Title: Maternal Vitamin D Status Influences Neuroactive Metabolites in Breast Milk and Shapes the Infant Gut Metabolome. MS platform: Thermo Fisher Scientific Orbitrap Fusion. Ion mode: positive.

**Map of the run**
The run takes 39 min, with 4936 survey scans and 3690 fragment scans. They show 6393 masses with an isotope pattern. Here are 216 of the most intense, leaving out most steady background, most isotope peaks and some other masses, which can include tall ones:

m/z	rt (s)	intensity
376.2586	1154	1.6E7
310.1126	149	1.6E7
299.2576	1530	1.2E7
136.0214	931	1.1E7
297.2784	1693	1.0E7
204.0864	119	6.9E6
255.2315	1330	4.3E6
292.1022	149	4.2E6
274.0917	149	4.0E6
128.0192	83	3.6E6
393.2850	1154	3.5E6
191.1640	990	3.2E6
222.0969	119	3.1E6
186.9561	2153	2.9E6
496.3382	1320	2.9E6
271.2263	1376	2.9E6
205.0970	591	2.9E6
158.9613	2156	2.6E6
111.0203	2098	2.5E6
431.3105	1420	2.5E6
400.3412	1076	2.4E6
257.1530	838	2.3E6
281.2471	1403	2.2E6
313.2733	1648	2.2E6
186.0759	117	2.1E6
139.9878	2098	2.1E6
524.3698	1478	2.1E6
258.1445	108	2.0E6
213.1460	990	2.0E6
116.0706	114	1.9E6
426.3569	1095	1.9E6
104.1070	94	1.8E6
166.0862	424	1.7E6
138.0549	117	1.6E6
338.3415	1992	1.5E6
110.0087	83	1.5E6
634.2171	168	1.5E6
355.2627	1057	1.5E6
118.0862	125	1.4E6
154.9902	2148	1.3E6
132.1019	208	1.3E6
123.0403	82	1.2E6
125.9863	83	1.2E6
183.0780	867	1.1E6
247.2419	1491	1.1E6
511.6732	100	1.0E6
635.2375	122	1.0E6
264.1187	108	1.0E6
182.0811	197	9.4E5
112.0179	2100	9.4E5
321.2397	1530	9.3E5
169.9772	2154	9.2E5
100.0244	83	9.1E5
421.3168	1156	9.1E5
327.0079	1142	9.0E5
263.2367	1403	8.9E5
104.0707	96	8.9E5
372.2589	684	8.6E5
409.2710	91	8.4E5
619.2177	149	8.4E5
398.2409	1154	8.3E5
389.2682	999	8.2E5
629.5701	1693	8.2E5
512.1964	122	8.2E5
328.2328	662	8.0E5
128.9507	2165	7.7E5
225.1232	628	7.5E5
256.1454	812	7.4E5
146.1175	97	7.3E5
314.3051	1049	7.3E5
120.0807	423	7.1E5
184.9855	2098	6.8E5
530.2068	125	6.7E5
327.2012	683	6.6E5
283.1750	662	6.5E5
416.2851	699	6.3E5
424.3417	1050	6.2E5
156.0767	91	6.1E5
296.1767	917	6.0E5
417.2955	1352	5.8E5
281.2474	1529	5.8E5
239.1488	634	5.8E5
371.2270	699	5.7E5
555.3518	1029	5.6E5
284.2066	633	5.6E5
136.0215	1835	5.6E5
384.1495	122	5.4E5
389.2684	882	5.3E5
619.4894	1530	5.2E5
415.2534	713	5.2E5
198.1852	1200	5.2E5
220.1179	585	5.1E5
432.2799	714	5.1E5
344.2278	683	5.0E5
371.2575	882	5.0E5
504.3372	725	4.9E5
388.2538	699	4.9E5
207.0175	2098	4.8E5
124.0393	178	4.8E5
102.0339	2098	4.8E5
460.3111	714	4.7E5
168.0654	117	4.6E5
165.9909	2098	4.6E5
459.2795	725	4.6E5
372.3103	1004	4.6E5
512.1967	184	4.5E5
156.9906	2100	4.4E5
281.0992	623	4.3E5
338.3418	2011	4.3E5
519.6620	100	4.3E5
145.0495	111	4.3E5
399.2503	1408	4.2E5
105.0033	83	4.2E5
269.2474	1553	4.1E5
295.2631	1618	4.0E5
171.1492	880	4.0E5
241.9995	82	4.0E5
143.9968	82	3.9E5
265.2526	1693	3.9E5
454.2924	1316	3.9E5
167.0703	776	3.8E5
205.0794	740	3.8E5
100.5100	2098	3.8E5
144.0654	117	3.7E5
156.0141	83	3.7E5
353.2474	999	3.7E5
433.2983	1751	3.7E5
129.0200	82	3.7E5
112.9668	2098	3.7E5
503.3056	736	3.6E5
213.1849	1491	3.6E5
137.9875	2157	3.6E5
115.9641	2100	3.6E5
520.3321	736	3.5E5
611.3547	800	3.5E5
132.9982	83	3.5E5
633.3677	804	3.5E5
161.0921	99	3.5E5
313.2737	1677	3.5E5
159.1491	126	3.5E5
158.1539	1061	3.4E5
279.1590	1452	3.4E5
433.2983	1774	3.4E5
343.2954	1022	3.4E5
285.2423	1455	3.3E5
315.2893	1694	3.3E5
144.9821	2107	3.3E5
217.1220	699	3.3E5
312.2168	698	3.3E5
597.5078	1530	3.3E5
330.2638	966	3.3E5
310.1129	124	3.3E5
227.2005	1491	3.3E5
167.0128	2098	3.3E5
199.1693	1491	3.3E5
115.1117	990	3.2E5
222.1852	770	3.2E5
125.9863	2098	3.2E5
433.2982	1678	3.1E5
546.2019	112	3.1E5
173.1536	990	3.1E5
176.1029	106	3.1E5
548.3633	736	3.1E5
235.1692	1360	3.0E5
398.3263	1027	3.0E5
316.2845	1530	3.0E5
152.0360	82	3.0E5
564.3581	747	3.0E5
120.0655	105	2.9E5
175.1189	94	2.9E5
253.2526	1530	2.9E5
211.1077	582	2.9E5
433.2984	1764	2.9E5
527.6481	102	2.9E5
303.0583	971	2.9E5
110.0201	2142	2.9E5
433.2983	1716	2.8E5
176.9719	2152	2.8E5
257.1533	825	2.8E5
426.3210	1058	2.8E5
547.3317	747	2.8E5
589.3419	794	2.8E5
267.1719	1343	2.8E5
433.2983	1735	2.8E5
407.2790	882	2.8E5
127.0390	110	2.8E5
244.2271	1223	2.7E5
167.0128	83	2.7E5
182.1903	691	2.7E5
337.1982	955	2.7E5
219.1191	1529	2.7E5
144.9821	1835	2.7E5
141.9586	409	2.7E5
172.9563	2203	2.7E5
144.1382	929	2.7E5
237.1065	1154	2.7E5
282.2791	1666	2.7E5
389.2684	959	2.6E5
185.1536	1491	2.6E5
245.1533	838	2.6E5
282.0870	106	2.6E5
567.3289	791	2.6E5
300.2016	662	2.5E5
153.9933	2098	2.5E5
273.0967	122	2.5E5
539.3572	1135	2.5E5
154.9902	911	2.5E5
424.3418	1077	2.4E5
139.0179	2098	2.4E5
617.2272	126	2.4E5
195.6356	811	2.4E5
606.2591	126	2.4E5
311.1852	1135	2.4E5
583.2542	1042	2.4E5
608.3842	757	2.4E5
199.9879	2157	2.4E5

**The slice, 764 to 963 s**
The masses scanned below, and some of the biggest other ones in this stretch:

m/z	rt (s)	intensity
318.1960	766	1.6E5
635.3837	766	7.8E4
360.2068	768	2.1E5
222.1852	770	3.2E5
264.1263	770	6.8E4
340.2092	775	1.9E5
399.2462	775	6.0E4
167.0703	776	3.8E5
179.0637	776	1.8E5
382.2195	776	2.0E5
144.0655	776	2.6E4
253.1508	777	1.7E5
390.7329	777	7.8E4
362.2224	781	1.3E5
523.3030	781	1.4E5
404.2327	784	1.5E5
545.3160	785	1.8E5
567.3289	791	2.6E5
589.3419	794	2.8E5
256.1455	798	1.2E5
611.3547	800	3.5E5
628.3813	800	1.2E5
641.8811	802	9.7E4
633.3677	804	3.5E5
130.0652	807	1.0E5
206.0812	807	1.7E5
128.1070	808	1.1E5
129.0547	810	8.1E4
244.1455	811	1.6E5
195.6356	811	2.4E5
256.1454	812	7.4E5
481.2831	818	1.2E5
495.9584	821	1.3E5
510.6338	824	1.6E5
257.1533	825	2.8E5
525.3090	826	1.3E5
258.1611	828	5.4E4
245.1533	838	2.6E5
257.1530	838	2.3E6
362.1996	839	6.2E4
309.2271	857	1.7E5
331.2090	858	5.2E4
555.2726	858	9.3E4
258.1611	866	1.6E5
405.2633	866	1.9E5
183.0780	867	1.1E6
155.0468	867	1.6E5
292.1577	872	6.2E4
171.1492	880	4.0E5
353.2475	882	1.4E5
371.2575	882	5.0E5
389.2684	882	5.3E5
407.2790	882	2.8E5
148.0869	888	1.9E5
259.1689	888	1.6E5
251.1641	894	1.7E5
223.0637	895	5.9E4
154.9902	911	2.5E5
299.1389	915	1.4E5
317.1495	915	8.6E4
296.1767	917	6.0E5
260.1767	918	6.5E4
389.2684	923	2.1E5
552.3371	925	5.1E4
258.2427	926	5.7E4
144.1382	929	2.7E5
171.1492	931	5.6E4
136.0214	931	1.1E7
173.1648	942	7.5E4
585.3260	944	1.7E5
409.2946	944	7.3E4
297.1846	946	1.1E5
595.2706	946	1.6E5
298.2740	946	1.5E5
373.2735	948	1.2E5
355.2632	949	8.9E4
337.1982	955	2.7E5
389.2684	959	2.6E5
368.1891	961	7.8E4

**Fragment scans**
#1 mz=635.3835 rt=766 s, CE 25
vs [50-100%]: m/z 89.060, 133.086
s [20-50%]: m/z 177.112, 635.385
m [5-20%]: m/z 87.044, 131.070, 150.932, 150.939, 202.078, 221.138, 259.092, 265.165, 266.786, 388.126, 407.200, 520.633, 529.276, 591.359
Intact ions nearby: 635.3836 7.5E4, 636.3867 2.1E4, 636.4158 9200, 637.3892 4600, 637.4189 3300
Likely HO-PEG14-OH, OCCOCCOCCOCCOCCOCCOCCOCCOCCOCCOCCOCCOCCOCCO (C28H58O15, [M+H]+). (p = 0.79). Likely class: Organooxygen compounds.
Possible structures for C28H58O15 [M+H]+ (probability):
  0.79 HO-PEG14-OH, OCCOCCOCCOCCOCCOCCOCCOCCOCCOCCOCCOCCOCCOCCO
  0.21 not listed
Peak assignments:
  87.044 = C4H7O2+
  89.060 = C4H9O2+
  131.070 = C6H11O3+
  133.086 = C6H13O3+
  177.112 = C8H17O4+
  221.138 = C10H21O5+
  265.165 = C12H25O6+
  591.359 = C26H55O14+
  635.385 = C28H59O15+ precursor

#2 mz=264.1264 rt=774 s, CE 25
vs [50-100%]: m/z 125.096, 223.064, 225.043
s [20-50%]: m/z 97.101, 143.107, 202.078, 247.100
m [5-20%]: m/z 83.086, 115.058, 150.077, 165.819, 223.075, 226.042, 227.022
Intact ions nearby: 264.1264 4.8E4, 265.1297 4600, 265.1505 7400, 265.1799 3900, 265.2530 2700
Mass differences fit NH3 to 247.100. Low-mass fragments fit 150.077 C6H8N5+, 143.107 C8H15O2+, 125.096 C8H13O+, 97.101 C7H13+, 83.086 C6H11+.

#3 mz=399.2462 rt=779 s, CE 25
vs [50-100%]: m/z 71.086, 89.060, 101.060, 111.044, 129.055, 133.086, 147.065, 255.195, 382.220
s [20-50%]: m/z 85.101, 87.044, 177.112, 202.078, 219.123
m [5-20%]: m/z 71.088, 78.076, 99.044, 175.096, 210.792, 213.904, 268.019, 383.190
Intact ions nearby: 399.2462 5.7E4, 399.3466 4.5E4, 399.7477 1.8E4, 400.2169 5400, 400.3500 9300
Mass differences fit NH3 to 382.220. Low-mass fragments fit 133.086 C6H13O3+, 129.055 C6H9O3+, 111.044 C6H7O2+, 101.060 C5H9O2+, 99.044 C5H7O2+, 89.060 C4H9O2+, 87.044 C4H7O2+, 85.101 C6H13+, 71.086 C5H11+. Often a marker: 133.086 (polyethylene glycol unit), 89.060 (polyethylene glycol unit); isomers are possible. Tentative formulas, best first: C18H36N2NaO6+ 0.21. The spectrum may be mixed.

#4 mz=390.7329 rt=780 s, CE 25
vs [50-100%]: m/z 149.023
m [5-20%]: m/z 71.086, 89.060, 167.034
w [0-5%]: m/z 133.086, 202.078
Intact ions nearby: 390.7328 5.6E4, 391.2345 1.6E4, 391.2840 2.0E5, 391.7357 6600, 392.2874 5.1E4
Low-mass fragments fit 89.060 C4H9O2+, 71.086 C5H11+. The spectrum may be mixed.

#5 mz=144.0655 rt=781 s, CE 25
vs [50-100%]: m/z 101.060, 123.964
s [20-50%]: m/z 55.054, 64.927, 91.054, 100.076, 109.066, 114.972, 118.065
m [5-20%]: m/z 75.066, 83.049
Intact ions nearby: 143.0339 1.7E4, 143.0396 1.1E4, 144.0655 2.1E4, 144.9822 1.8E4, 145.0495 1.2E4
Mass differences fit HNCO to 101.060, CO2 to 100.076. Low-mass fragments fit 101.060 C5H9O2+, 100.076 C5H10NO+, 91.054 C7H7+, 83.049 C5H7O+, 55.054 C4H7+. Often a marker: 91.054 (benzyl or tropylium); isomers are possible. The spectrum may be mixed.

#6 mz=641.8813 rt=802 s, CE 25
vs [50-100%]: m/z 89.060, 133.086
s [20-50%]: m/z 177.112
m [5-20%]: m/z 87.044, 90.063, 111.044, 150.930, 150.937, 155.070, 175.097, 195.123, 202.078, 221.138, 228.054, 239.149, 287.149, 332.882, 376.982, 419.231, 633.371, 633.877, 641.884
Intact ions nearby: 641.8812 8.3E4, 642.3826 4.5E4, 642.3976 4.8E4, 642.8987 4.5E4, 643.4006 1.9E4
Low-mass fragments fit 155.070 C8H11O3+, 133.086 C6H13O3+, 111.044 C6H7O2+, 89.060 C4H9O2+, 87.044 C4H7O2+. Often a marker: 133.086 (polyethylene glycol unit), 89.060 (polyethylene glycol unit); isomers are possible. The spectrum may be mixed.

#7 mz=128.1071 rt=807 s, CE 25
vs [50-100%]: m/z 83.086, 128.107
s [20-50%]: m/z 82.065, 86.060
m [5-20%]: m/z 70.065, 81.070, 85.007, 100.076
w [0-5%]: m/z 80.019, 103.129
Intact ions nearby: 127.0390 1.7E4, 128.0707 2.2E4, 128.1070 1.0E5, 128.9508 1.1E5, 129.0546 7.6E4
Best ion formula, uncertain: C7H14NO+. This spectrum alone may not be enough to confirm it. (p = 0.84).
Possible structures for C7H13NO [M+H]+ (probability):
  0.40 N-Cyclohexylformamide, O=CNC1CCCCC1
  0.60 not listed
Peak assignments:
  70.065 = C4H8N+
  81.070 = C6H9+
  82.065 = C5H8N+
  83.086 = C6H11+
  86.060 = C4H8NO+
  100.076 = C5H10NO+
  128.107 = C7H14NO+ precursor

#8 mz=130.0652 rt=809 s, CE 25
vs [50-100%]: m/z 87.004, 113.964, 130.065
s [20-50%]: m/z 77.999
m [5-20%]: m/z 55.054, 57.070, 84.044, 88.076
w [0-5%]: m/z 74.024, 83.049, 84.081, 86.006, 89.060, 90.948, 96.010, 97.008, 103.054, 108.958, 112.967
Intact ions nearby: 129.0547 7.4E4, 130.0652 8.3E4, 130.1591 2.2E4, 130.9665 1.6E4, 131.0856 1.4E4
Ion formula C9H8N+; adduct and structure open. May be an in-source fragment. Some main peaks are unassigned, so the spectrum may be mixed.

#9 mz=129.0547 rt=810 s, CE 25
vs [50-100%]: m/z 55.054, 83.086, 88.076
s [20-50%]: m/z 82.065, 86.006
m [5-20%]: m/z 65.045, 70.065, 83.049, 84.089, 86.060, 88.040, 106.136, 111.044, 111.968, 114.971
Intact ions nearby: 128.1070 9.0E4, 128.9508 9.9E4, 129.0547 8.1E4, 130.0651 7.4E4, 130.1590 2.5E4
Mass differences fit C2H2O3 to 55.054. Low-mass fragments fit 111.044 C6H7O2+, 88.040 C3H6NO2+, 83.049 C5H7O+, 55.054 C4H7+. The spectrum may be mixed.

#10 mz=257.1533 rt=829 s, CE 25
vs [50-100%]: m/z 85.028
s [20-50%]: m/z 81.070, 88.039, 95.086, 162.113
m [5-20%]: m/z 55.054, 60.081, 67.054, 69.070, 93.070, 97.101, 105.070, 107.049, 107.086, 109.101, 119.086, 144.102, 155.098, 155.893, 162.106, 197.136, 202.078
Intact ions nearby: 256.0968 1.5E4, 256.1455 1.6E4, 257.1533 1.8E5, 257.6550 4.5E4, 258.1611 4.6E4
Low-mass fragments fit 119.086 C9H11+, 109.101 C8H13+, 107.086 C8H11+, 107.049 C7H7O+, 105.070 C8H9+, 97.101 C7H13+, 95.086 C7H11+, 93.070 C7H9+, 85.028 C4H5O2+, 81.070 C6H9+, 69.070 C5H9+, 67.054 C5H7+, 60.081 C3H10N+, 55.054 C4H7+. Often a marker: 85.028 (the acylcarnitine marker); isomers are possible.

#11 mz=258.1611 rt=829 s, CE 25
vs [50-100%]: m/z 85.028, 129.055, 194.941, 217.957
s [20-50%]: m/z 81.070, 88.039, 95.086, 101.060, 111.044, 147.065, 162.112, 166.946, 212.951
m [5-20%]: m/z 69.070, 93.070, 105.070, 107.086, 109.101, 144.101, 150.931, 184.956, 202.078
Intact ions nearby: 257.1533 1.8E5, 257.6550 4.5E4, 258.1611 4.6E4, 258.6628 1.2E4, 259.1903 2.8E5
Low-mass fragments fit 109.101 C8H13+, 107.086 C8H11+, 105.070 C8H9+, 95.086 C7H11+, 93.070 C7H9+, 81.070 C6H9+, 69.070 C5H9+. The spectrum may be mixed.

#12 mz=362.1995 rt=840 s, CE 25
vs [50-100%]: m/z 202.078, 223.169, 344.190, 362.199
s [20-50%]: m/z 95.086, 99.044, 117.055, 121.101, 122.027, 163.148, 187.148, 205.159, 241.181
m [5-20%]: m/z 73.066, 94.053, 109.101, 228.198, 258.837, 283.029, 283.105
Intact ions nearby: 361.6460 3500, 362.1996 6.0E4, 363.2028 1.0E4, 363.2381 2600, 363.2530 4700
Best ion formula, uncertain: C17H32NO5S+. (p = 0.70).
Peak assignments:
  95.086 = C7H11+
  99.044 = C5H7O2+
  109.101 = C8H13+
  117.055 = C5H9O3+
  121.101 = C9H13+
  122.027 = C3H8NO2S+
  163.148 = C12H19+
  187.148 = C14H19+
  205.159 = C14H21O+
  223.169 = C14H23O2+
  344.190 = C17H30NO4S+
  362.199 = C17H32NO5S+ precursor

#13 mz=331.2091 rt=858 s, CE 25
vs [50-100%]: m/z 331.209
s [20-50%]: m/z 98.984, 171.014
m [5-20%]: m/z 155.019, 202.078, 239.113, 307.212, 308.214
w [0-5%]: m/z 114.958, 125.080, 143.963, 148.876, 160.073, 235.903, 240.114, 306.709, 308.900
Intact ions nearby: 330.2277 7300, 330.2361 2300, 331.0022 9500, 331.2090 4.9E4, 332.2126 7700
Ion formula C15H32NaO6+; adduct and structure open. This ion alone may not settle the call.

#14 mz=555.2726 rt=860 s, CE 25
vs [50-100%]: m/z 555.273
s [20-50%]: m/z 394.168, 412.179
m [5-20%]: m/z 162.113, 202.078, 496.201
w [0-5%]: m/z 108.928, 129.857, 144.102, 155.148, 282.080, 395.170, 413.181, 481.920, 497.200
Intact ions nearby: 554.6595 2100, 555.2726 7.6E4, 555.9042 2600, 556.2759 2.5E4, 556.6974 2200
Mass differences fit C3H9N to 496.201. Low-mass fragments fit 162.113 C7H16NO3+, 144.102 C7H14NO2+. Tentative formulas, best first: C27H43N2O8S+ 0.22.

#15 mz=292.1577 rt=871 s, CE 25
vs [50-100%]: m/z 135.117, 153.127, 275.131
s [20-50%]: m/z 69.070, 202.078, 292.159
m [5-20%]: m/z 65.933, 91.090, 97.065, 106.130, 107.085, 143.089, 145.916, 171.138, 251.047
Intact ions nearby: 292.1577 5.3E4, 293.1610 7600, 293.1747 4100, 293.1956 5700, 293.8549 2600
Best ion formula, uncertain: C13H26NO4S+. (p = 0.74).
Peak assignments:
  69.070 = C5H9+
  97.065 = C6H9O+
  107.085 = C8H11+
  135.117 = C10H15+
  143.089 = C8H15S+
  153.127 = C10H17O+
  171.138 = C10H19O2+
  275.131 = C13H23O4S+
  292.159 = C13H26NO4S+ precursor

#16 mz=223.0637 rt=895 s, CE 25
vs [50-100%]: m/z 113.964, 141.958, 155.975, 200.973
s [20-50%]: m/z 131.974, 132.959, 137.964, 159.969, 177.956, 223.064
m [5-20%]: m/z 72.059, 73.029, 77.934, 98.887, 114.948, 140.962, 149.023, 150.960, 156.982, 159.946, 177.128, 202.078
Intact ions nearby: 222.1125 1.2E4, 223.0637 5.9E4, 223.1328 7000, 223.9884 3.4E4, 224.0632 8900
Low-mass fragments fit 73.029 C3H5O2+.

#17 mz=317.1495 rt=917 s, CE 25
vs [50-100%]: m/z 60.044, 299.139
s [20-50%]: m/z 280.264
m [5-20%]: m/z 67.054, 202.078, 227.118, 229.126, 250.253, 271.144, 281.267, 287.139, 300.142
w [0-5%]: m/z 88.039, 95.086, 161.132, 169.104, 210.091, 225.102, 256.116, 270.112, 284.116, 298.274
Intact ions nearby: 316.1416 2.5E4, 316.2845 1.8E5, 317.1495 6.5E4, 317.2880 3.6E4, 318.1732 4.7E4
Best ion formula, uncertain: C17H21N2O4+. (p = 0.79).
Peak assignments:
  60.044 = C2H6NO+
  67.054 = C5H7+
  88.039 = C3H6NO2+
  210.091 = C14H12NO+
  227.118 = C14H15N2O+
  271.144 = C16H19N2O2+
  287.139 = C16H19N2O3+
  299.139 = C17H19N2O3+

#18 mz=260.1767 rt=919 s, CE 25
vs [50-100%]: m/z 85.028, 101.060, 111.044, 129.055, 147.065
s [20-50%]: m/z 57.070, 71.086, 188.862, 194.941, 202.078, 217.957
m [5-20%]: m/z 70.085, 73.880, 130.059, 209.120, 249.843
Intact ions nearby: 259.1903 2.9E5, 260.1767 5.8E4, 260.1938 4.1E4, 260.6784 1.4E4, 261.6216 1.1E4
Low-mass fragments fit 71.086 C5H11+, 57.070 C4H9+. The spectrum may be mixed.

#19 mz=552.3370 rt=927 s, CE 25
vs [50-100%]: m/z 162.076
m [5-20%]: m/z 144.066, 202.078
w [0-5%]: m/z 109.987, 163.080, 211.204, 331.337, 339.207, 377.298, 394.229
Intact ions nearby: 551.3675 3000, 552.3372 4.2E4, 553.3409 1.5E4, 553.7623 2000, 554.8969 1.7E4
Low-mass fragments fit 162.076 C6H12NO4+, 144.066 C6H10NO3+.

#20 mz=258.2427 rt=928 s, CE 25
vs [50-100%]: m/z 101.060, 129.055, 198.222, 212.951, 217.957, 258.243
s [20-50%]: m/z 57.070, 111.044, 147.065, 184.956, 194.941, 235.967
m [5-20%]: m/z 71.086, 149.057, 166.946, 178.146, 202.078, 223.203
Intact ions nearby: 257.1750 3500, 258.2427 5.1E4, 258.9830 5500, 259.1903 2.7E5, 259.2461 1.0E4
Best ion formula, uncertain: C15H32NO2+. This spectrum alone may not be enough to confirm it. Some main peaks are unassigned, so the spectrum may be mixed.

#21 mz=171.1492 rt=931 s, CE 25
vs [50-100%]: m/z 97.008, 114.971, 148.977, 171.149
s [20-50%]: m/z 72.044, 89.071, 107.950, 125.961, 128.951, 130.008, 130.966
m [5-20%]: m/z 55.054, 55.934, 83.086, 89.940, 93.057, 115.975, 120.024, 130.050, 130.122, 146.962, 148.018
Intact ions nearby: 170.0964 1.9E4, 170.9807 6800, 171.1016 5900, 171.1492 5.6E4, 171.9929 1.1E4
Best ion formula, uncertain: C9H19N2O+. Some main peaks are unassigned, so the spectrum may be mixed.

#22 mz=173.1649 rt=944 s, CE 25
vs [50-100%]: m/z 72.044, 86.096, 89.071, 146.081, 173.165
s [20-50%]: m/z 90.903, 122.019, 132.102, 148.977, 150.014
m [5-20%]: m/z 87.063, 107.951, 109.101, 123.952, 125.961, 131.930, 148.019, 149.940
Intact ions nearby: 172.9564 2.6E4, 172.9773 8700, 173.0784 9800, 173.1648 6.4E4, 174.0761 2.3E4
C9H21N2O+; most likely C9H20N2O as [M+H]+. No structure assigned.

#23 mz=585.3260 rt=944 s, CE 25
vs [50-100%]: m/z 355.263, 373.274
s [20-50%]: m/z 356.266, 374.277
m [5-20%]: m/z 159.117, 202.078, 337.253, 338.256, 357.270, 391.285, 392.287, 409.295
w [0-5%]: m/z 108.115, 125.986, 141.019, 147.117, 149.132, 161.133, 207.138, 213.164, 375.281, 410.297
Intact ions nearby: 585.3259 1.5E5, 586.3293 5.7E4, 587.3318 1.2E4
Likely Cholic acid glucuronide, CC(CCC(=O)O)C1CCC2C3C(O)CC4CC(OC5OC(C(=O)O)C(O)C(O)C5O)CCC4(C)C3CC(O)C12C or a close isomer (C30H48O11, [M+H]+). (p = 0.72). Likely class: Steroids and steroid derivatives.
Peak assignments:
  159.117 = C12H15+
  161.133 = C12H17+
  355.263 = C24H35O2+
  373.274 = C24H37O3+
  391.285 = C24H39O4+
  409.295 = C24H41O5+

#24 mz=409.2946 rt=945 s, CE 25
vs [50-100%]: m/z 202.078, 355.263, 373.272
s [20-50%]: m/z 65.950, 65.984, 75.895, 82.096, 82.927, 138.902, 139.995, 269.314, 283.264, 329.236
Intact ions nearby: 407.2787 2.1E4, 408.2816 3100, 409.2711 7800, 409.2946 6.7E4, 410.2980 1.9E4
Best ion formula, uncertain: C24H41O5+.

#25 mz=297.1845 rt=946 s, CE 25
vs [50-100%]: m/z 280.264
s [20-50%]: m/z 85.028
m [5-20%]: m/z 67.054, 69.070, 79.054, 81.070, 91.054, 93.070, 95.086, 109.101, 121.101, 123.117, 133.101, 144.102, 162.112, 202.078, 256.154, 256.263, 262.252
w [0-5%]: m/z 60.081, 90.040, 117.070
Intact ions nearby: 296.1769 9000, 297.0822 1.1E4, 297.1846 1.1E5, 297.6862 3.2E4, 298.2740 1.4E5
Best ion formula, uncertain: C20H25O2+. This spectrum alone may not be enough to confirm it. Some main peaks are unassigned, so the spectrum may be mixed.

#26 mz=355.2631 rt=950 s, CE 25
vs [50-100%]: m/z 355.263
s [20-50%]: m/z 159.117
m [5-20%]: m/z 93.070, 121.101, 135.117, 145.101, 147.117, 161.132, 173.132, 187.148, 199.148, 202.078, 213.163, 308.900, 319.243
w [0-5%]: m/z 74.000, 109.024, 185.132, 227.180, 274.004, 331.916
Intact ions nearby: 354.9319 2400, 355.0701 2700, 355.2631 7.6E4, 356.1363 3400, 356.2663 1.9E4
Best ion formula, uncertain: C24H35O2+. (p = 0.79).
Peak assignments:
  93.070 = C7H9+
  121.101 = C9H13+
  135.117 = C10H15+
  145.101 = C11H13+
  147.117 = C11H15+
  159.117 = C12H15+
  161.132 = C12H17+
  173.132 = C13H17+
  185.132 = C14H17+
  187.148 = C14H19+
  199.148 = C15H19+
  213.163 = C16H21+
  227.180 = C17H23+
  319.243 = C24H31+
  355.263 = C24H35O2+ precursor

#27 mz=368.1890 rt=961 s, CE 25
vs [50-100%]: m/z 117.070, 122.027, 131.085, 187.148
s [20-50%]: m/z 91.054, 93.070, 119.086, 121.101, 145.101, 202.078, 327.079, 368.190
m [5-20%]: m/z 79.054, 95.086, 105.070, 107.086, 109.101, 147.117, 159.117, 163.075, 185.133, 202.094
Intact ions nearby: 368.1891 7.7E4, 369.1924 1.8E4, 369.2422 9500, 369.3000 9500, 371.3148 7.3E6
C19H30NO4S+; most likely C19H29NO4S as [M+H]+. No structure assigned. (p = 0.76).
Peak assignments:
  79.054 = C6H7+
  91.054 = C7H7+
  93.070 = C7H9+
  95.086 = C7H11+
  105.070 = C8H9+
  107.086 = C8H11+
  109.101 = C8H13+
  117.070 = C9H9+
  119.086 = C9H11+
  121.101 = C9H13+
  122.027 = C3H8NO2S+
  131.085 = C10H11+
  145.101 = C11H13+
  147.117 = C11H15+
  159.117 = C12H15+
  163.075 = C10H11O2+
  185.133 = C14H17+
  187.148 = C14H19+
  368.190 = C19H30NO4S+ precursor

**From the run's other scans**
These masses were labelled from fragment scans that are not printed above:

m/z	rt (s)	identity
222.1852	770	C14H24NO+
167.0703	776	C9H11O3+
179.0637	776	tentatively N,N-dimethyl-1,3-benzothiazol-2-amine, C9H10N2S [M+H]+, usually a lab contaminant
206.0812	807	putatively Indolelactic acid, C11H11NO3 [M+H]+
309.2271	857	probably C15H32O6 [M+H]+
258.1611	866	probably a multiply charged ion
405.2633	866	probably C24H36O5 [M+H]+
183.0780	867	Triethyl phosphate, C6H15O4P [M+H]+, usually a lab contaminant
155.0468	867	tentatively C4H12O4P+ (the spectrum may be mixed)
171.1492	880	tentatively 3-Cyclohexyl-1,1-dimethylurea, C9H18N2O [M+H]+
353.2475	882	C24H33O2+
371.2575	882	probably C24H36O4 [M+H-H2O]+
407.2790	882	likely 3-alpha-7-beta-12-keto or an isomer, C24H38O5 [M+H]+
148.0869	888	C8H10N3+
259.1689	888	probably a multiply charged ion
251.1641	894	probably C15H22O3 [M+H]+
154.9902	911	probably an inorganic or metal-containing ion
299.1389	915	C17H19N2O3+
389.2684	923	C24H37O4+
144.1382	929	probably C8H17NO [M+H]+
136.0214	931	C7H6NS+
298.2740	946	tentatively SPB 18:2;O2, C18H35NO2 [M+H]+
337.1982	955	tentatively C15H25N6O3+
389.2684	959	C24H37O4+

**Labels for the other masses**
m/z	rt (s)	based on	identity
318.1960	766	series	likely an ethoxylated polymer, in a series with steps of C2H4O
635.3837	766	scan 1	likely HO-PEG14-OH, C28H58O15 [M+H]+, usually a lab contaminant
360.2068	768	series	likely an ethoxylated polymer, in a series with steps of C2H4O
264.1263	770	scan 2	unknown
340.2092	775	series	likely an ethoxylated polymer, in a series with steps of C2H4O
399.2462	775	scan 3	unknown
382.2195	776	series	likely an ethoxylated polymer, in a series with steps of C2H4O
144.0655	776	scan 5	unknown
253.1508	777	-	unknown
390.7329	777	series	likely an ethoxylated polymer, in a series with steps of C2H4O
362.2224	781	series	likely an ethoxylated polymer, in a series with steps of C2H4O
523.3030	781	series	likely an ethoxylated polymer, in a series with steps of C2H4O
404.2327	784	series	likely an ethoxylated polymer, in a series with steps of C2H4O
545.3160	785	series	likely an ethoxylated polymer, in a series with steps of C2H4O
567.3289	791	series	likely an ethoxylated polymer, in a series with steps of C2H4O
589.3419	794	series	likely an ethoxylated polymer, in a series with steps of C2H4O
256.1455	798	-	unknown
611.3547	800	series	likely an ethoxylated polymer, in a series with steps of C2H4O
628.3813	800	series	likely an ethoxylated polymer, in a series with steps of C2H4O
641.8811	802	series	likely an ethoxylated polymer, in a series with steps of C2H4O
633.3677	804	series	likely an ethoxylated polymer, in a series with steps of C2H4O
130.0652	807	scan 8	probably C9H8N+ (the spectrum may be mixed)
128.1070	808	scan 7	tentatively C7H14NO+
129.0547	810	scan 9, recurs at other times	unknown (perhaps background, or a peak's tail)
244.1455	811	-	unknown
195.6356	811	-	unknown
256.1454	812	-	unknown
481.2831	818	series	likely an ethoxylated polymer, in a series with steps of C2H4O
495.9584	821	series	likely an ethoxylated polymer, in a series with steps of C2H4O
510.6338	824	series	likely an ethoxylated polymer, in a series with steps of C2H4O
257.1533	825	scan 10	unknown
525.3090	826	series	likely an ethoxylated polymer, in a series with steps of C2H4O
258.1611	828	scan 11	unknown
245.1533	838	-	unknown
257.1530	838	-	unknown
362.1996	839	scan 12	tentatively C17H32NO5S+
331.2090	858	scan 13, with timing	probably [M+Na]+ of the molecule that gives 309.2271 (C15H32O6)
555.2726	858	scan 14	unknown
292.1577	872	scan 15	tentatively C13H26NO4S+
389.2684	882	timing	probably [M+H-H2O]+ of the molecule that gives 407.2790 (likely 3-alpha-7-beta-12-keto or an isomer)
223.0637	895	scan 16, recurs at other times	unknown (perhaps background, or a peak's tail)
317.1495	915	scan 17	tentatively C17H21N2O4+
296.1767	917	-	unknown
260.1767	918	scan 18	unknown
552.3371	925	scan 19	unknown
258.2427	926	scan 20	tentatively C15H32NO2+ (the spectrum may be mixed)
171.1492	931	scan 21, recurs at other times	tentatively C9H19N2O+ (the spectrum may be mixed) (perhaps background, or a peak's tail)
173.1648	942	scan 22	probably C9H20N2O [M+H]+
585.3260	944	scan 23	likely Cholic acid glucuronide or an isomer, C30H48O11 [M+H]+
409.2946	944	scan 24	tentatively C24H41O5+
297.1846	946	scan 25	tentatively C20H25O2+ (the spectrum may be mixed)
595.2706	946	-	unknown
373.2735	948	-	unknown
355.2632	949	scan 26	tentatively C24H35O2+
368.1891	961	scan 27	probably C19H29NO4S [M+H]+

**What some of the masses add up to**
- At 857 s, 2 masses probably come from one molecule, C15H32O6: 309.2271 [M+H]+ and 331.2090 [M+Na]+.
- At 882 s, 2 masses probably come from one molecule, likely 3-alpha-7-beta-12-keto or an isomer (C24H38O5): 407.2790 [M+H]+ and 389.2684 [M+H-H2O]+.